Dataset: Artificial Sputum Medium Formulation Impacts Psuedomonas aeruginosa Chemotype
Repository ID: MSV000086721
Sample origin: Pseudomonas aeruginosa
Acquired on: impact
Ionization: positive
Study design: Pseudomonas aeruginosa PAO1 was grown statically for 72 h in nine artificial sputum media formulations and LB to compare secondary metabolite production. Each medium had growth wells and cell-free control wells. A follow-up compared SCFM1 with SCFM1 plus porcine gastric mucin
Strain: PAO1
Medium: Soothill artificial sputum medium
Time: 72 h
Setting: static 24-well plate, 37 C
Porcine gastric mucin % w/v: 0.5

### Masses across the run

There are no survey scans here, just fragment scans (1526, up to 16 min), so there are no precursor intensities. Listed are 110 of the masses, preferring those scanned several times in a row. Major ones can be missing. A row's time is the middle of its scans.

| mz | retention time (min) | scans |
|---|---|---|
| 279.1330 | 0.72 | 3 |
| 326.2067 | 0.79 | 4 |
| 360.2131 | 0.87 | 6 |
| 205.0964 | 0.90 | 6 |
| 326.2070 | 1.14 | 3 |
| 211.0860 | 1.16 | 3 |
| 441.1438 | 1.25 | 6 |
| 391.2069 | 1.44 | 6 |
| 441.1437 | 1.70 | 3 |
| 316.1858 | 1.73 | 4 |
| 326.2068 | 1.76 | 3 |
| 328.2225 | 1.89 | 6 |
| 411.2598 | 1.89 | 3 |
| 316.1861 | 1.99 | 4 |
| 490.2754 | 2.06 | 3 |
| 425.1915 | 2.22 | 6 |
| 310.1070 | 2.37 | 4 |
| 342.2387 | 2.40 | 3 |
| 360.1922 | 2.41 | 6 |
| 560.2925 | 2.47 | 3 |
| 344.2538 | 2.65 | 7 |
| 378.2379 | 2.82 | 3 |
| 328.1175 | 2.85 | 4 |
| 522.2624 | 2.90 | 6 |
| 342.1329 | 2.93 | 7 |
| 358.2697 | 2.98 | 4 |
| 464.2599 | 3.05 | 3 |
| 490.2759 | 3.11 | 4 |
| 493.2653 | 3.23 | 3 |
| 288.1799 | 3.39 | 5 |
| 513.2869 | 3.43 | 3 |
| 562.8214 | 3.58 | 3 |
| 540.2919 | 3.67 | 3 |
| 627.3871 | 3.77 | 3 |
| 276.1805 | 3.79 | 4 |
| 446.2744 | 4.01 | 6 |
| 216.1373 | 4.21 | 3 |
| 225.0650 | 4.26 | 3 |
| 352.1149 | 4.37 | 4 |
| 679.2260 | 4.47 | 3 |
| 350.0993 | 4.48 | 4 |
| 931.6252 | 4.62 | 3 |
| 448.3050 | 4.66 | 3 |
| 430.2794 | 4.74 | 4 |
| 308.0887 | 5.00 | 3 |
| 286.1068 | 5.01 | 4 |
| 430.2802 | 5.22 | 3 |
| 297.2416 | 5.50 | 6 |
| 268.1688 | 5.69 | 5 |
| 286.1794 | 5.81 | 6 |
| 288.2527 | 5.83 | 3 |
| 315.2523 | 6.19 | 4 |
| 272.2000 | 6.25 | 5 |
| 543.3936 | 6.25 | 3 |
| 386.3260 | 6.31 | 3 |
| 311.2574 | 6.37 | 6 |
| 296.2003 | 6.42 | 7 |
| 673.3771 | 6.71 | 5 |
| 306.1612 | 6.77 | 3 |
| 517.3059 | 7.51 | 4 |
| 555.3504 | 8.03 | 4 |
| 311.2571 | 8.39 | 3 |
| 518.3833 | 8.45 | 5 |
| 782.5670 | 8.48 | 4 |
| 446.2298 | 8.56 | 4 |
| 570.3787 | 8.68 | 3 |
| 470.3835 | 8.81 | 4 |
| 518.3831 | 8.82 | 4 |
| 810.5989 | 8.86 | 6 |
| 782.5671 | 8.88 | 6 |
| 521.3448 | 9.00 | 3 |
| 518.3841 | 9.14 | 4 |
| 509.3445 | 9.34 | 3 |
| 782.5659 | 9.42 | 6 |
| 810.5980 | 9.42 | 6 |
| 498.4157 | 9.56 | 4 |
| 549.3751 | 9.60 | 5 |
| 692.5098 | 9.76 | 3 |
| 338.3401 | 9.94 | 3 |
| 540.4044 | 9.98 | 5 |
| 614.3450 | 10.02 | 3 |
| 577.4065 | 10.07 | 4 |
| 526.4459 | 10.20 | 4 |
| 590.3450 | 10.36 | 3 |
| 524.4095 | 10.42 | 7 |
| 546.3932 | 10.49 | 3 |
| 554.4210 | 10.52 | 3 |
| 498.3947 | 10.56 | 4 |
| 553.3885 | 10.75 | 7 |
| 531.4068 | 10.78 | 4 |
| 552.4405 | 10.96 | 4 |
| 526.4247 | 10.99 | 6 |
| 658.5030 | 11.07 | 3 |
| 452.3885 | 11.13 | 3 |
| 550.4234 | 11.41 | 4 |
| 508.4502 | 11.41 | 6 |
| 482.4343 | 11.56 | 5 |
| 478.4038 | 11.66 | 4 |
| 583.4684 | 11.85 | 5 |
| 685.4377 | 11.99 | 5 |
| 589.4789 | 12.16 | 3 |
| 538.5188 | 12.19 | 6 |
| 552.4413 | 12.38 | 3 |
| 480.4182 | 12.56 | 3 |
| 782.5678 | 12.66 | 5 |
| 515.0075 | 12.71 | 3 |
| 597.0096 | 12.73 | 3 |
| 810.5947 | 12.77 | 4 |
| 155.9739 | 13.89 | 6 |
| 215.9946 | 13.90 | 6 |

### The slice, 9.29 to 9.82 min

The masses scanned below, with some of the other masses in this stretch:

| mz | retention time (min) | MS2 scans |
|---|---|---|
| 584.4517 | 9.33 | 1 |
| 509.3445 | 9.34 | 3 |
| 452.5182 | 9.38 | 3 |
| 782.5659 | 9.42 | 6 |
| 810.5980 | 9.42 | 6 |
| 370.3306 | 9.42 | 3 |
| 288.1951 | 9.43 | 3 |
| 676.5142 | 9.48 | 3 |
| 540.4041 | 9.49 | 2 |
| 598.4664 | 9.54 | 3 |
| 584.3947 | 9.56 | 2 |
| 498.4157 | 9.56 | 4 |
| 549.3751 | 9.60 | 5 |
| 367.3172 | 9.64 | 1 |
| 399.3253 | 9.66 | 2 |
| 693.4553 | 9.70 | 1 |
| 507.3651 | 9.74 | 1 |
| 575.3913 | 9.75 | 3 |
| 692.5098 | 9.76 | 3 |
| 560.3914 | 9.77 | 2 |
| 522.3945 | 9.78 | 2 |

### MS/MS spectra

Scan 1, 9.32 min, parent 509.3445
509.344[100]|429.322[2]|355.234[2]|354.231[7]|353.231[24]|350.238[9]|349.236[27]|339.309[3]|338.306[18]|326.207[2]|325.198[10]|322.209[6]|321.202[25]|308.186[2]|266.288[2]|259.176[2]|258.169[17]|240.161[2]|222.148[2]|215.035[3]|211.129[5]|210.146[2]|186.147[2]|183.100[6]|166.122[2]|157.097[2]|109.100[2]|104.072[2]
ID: Tentative composition C27H50NaO7+. (p = 0.53).
Fragment ions:
  m/z 183.100 C8H16NaO3+
  m/z 321.202 C17H30NaO4+
  m/z 325.198 C16H30NaO5+
  m/z 349.236 C19H34NaO4+
  m/z 429.322 C24H45O6+ (C3H5NaO lost)
  m/z 509.344 precursor

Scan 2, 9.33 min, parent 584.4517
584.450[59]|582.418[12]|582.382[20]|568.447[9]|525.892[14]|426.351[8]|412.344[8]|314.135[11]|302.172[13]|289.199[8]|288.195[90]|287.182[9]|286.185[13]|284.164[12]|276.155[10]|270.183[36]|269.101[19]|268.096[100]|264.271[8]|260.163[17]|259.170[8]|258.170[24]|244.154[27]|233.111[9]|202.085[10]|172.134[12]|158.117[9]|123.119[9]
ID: Low-mass fragments fit 172.134 C9H18NO2+. No confident formula. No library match.

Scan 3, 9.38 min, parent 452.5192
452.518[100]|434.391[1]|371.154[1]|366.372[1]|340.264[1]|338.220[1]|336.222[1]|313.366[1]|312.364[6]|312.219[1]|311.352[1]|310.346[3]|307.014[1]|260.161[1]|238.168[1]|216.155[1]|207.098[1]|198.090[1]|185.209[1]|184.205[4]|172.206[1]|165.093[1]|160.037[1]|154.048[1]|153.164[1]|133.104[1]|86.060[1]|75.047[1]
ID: Ion formula C31H66N+; adduct and structure open. This scan alone may not settle the call.

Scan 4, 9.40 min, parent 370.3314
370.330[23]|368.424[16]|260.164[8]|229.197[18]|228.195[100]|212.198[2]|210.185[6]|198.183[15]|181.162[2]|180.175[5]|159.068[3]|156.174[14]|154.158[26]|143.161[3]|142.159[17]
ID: C22H44NO3+; most likely C22H43NO3 as [M+H]+. No structure assigned. (p = 0.80).
Fragment ions:
  m/z 142.159 C9H20N+
  m/z 154.158 C10H20N+
  m/z 156.174 C10H22N+
  m/z 180.175 C12H22N+
  m/z 210.185 C13H24NO+
  m/z 228.195 C13H26NO2+
  m/z 370.330 precursor

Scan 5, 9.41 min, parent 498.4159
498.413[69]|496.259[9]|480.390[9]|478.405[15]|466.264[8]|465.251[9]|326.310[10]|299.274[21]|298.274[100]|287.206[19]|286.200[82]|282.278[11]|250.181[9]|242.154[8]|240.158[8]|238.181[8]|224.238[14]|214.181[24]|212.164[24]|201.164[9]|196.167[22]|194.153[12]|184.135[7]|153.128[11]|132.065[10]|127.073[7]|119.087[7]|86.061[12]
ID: Low-mass fragments fit 132.065 C5H10NO3+, 86.061 C4H8NO+. Ranked ion formulas (unconfirmed): C29H56NO5+ 0.27. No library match.

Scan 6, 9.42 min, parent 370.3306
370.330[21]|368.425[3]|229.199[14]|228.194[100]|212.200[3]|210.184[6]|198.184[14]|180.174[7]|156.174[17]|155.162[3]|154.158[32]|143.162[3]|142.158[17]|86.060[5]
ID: C22H44NO3+; most likely C22H43NO3 as [M+H]+. No structure assigned. (p = 0.81).
Fragment ions:
  m/z 86.060 C4H8NO+
  m/z 142.158 C9H20N+
  m/z 154.158 C10H20N+
  m/z 156.174 C10H22N+
  m/z 180.174 C12H22N+
  m/z 198.184 C12H24NO+
  m/z 210.184 C13H24NO+
  m/z 228.194 C13H26NO2+
  m/z 370.330 precursor

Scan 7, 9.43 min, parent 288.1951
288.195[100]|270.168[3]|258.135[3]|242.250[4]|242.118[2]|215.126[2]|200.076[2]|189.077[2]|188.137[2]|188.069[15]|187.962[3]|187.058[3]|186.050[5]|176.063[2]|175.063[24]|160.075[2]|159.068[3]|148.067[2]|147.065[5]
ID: Ion formula C18H26NO2+; adduct and structure open. This scan alone may not settle the call.

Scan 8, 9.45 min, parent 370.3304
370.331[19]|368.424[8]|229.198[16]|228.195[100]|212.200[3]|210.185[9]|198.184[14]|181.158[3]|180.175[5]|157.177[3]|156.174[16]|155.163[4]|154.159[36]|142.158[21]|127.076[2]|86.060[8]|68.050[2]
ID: C22H44NO3+; most likely C22H43NO3 as [M+H]+. No structure assigned. (p = 0.81).
Fragment ions:
  m/z 86.060 C4H8NO+
  m/z 142.158 C9H20N+
  m/z 154.159 C10H20N+
  m/z 156.174 C10H22N+
  m/z 180.175 C12H22N+
  m/z 198.184 C12H24NO+
  m/z 210.185 C13H24NO+
  m/z 228.195 C13H26NO2+
  m/z 370.331 precursor

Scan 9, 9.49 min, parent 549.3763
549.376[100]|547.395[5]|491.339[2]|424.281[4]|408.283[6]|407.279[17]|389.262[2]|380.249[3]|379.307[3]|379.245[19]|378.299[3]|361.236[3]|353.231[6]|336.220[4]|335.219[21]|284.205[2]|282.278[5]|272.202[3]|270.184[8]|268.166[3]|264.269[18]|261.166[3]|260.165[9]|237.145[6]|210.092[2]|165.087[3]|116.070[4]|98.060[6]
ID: Tentative composition C32H53O7+. This scan alone may not settle the call.

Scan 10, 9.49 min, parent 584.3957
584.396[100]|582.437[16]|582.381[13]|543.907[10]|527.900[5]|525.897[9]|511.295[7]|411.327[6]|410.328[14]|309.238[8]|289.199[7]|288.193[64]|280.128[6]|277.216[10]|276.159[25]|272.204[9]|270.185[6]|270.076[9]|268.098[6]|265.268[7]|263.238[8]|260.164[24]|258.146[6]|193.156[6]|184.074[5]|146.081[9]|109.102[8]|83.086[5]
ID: Low-mass fragments fit 146.081 C6H12NO3+, 83.086 C6H11+. No confident formula. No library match.

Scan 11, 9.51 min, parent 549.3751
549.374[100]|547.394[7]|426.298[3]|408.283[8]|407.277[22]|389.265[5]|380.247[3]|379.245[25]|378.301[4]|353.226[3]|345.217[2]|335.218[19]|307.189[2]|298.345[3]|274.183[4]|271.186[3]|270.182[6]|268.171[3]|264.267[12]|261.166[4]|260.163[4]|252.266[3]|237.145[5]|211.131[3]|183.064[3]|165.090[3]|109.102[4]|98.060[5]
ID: Low-mass fragments fit 109.102 C8H13+, 98.060 C5H8NO+. No confident formula. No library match.

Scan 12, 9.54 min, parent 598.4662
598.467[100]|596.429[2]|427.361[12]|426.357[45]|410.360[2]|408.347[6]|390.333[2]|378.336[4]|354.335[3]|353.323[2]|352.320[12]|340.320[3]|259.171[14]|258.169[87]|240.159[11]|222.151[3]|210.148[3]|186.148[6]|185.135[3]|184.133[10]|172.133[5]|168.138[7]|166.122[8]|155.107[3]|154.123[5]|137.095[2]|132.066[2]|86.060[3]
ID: Ranked ion formulas (unconfirmed): C34H64NO7+ 0.80. Assuming C34H64NO7+: peaks explained: 426.357 C25H48NO4+, 408.347 C25H46NO3+, 378.336 C24H44NO2+, 352.320 C22H42NO2+, 258.169 C13H24NO4+, 240.159 C13H22NO3+, 186.148 C10H20NO2+, 184.133 C10H18NO2+, 172.133 C9H18NO2+, 168.138 C10H18NO+, 166.122 C10H16NO+, 154.123 C9H16NO+. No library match.

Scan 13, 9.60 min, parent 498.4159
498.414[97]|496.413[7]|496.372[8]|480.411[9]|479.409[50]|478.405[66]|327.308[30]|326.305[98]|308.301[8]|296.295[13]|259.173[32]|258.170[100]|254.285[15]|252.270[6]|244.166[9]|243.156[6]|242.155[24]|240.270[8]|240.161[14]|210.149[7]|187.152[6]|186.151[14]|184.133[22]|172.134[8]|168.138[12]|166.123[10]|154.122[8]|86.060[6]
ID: Low-mass fragments fit 172.134 C9H18NO2+, 166.123 C10H16NO+, 86.060 C4H8NO+. No confident formula. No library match.

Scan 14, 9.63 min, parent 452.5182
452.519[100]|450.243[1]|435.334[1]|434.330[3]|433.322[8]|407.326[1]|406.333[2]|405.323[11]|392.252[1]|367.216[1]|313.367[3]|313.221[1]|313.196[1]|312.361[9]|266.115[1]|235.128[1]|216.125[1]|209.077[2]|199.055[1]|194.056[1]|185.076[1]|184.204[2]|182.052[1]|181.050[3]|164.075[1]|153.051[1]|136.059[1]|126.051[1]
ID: Tentative composition C31H66N+.

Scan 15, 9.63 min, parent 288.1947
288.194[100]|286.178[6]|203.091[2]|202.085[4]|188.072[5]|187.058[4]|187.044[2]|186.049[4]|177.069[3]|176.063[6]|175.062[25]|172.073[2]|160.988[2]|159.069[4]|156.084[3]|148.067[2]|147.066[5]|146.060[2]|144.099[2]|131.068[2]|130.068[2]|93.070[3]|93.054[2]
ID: Ion formula C18H26NO2+; adduct and structure open. This scan alone may not settle the call.

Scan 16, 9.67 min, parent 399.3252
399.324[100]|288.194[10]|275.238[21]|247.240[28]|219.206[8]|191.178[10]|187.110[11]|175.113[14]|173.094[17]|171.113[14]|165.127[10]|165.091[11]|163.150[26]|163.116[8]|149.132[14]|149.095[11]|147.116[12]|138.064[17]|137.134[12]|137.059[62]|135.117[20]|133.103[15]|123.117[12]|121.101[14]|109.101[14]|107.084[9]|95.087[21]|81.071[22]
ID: Ion formula C27H43O2+; adduct and structure open. This scan alone may not settle the call.

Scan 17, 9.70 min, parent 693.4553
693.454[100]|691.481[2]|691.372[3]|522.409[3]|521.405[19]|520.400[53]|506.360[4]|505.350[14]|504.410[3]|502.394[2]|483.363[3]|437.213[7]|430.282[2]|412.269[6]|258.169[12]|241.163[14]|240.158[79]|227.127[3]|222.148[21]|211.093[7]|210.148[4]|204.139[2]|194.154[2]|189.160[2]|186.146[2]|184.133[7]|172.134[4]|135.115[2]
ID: Tentative composition C37H66NaO10+. This scan alone may not settle the call.

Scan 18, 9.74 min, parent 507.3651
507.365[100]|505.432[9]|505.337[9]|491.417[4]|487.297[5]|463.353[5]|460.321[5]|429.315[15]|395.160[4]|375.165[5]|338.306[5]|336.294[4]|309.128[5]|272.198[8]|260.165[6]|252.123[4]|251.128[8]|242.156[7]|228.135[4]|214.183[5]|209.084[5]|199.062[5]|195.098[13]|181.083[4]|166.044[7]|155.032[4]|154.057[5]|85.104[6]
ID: Tentative composition C28H52NaO6+. This scan alone may not settle the call.

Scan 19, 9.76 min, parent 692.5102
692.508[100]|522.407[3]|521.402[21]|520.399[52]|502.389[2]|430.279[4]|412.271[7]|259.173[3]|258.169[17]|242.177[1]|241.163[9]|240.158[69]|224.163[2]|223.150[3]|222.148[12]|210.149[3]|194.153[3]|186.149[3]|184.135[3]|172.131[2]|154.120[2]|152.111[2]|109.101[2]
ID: Ranked ion formulas (unconfirmed): C37H74NO8S+ 0.40. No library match.

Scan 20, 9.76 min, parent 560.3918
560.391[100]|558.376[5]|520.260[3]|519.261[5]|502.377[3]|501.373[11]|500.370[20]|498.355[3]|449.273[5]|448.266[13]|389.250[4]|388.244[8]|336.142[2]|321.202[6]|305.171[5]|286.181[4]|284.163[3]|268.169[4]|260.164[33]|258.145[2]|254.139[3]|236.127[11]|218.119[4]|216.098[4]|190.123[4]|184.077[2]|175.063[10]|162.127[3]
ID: C31H55NNaO6+; most likely C31H55NO6 as [M+Na]+. No structure assigned. This scan alone may not settle the call. (p = 0.73).
Fragment ions:
  m/z 162.127 C11H16N+
  m/z 175.063 C10H9NO2+•
  m/z 190.123 C12H16NO+
  m/z 236.127 C13H18NO3+
  m/z 254.139 C13H20NO4+
  m/z 258.145 C14H21NNaO2+
  m/z 260.164 C16H22NO2+
  m/z 268.169 C18H22NO+
  m/z 305.171 C16H26NaO4+
  m/z 321.202 C17H30NaO4+
  m/z 336.142 C15H23NNaO6+
  m/z 388.244 C21H35NNaO4+
  m/z 448.266 C23H39NNaO6+
  m/z 449.273 C23H40NNaO6+•
  m/z 500.370 C29H51NNaO4+ (C2H4O2 lost)
  m/z 560.391 precursor

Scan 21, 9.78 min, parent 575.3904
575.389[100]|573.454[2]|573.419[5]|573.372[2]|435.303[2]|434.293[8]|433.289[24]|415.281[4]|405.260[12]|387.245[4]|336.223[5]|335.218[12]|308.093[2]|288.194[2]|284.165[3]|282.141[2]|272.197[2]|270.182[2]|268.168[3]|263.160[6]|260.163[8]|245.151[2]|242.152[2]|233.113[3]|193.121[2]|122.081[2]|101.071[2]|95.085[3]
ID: Low-mass fragments fit 122.081 C4H12NO3+, 101.071 C4H9N2O+, 95.085 C7H11+. No confident formula. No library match.

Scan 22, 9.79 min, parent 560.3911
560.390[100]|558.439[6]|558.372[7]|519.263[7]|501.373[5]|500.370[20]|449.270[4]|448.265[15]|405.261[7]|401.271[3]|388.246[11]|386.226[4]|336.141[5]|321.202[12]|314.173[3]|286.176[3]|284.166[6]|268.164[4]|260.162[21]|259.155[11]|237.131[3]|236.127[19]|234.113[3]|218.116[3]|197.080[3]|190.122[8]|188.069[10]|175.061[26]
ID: C31H55NNaO6+; most likely C31H55NO6 as [M+Na]+. No structure assigned. This scan alone may not settle the call. (p = 0.76).
Fragment ions:
  m/z 188.069 C11H10NO2+
  m/z 190.122 C12H16NO+
  m/z 197.080 C10H13O4+
  m/z 218.116 C13H16NO2+
  m/z 234.113 C13H16NO3+
  m/z 236.127 C13H18NO3+
  m/z 259.155 C13H23O5+
  m/z 260.162 C14H23NNaO2+
  m/z 286.176 C16H25NNaO2+
  m/z 314.173 C17H25NNaO3+
  m/z 321.202 C17H30NaO4+
  m/z 336.141 C15H23NNaO6+
  m/z 388.246 C21H35NNaO4+
  m/z 448.265 C23H39NNaO6+
  m/z 500.370 C29H51NNaO4+ (C2H4O2 lost)
  m/z 560.390 precursor

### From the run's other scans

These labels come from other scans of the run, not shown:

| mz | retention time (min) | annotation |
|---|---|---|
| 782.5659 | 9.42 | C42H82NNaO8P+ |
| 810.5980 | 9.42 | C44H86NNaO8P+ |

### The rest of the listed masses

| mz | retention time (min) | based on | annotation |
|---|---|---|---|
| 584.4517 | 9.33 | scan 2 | no label |
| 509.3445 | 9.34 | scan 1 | tentatively C27H50NaO7+ |
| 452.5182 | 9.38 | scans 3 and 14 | probably C31H66N+ |
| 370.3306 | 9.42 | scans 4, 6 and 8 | probably C22H43NO3 [M+H]+ |
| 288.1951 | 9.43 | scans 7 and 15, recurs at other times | probably C18H26NO2+ (perhaps background, or a peak's tail) |
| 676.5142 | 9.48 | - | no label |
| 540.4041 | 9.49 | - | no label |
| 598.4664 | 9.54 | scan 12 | no label |
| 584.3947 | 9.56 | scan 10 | no label |
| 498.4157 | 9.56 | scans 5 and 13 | no label |
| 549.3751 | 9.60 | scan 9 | tentatively C32H53O7+ |
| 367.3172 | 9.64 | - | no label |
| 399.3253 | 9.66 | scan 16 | probably C27H43O2+ |
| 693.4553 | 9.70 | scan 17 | tentatively C37H66NaO10+ |
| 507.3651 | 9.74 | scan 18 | tentatively C28H52NaO6+ |
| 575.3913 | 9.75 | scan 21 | no label |
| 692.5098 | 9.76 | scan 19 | no label |
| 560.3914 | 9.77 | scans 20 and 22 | probably C31H55NO6 [M+Na]+ |
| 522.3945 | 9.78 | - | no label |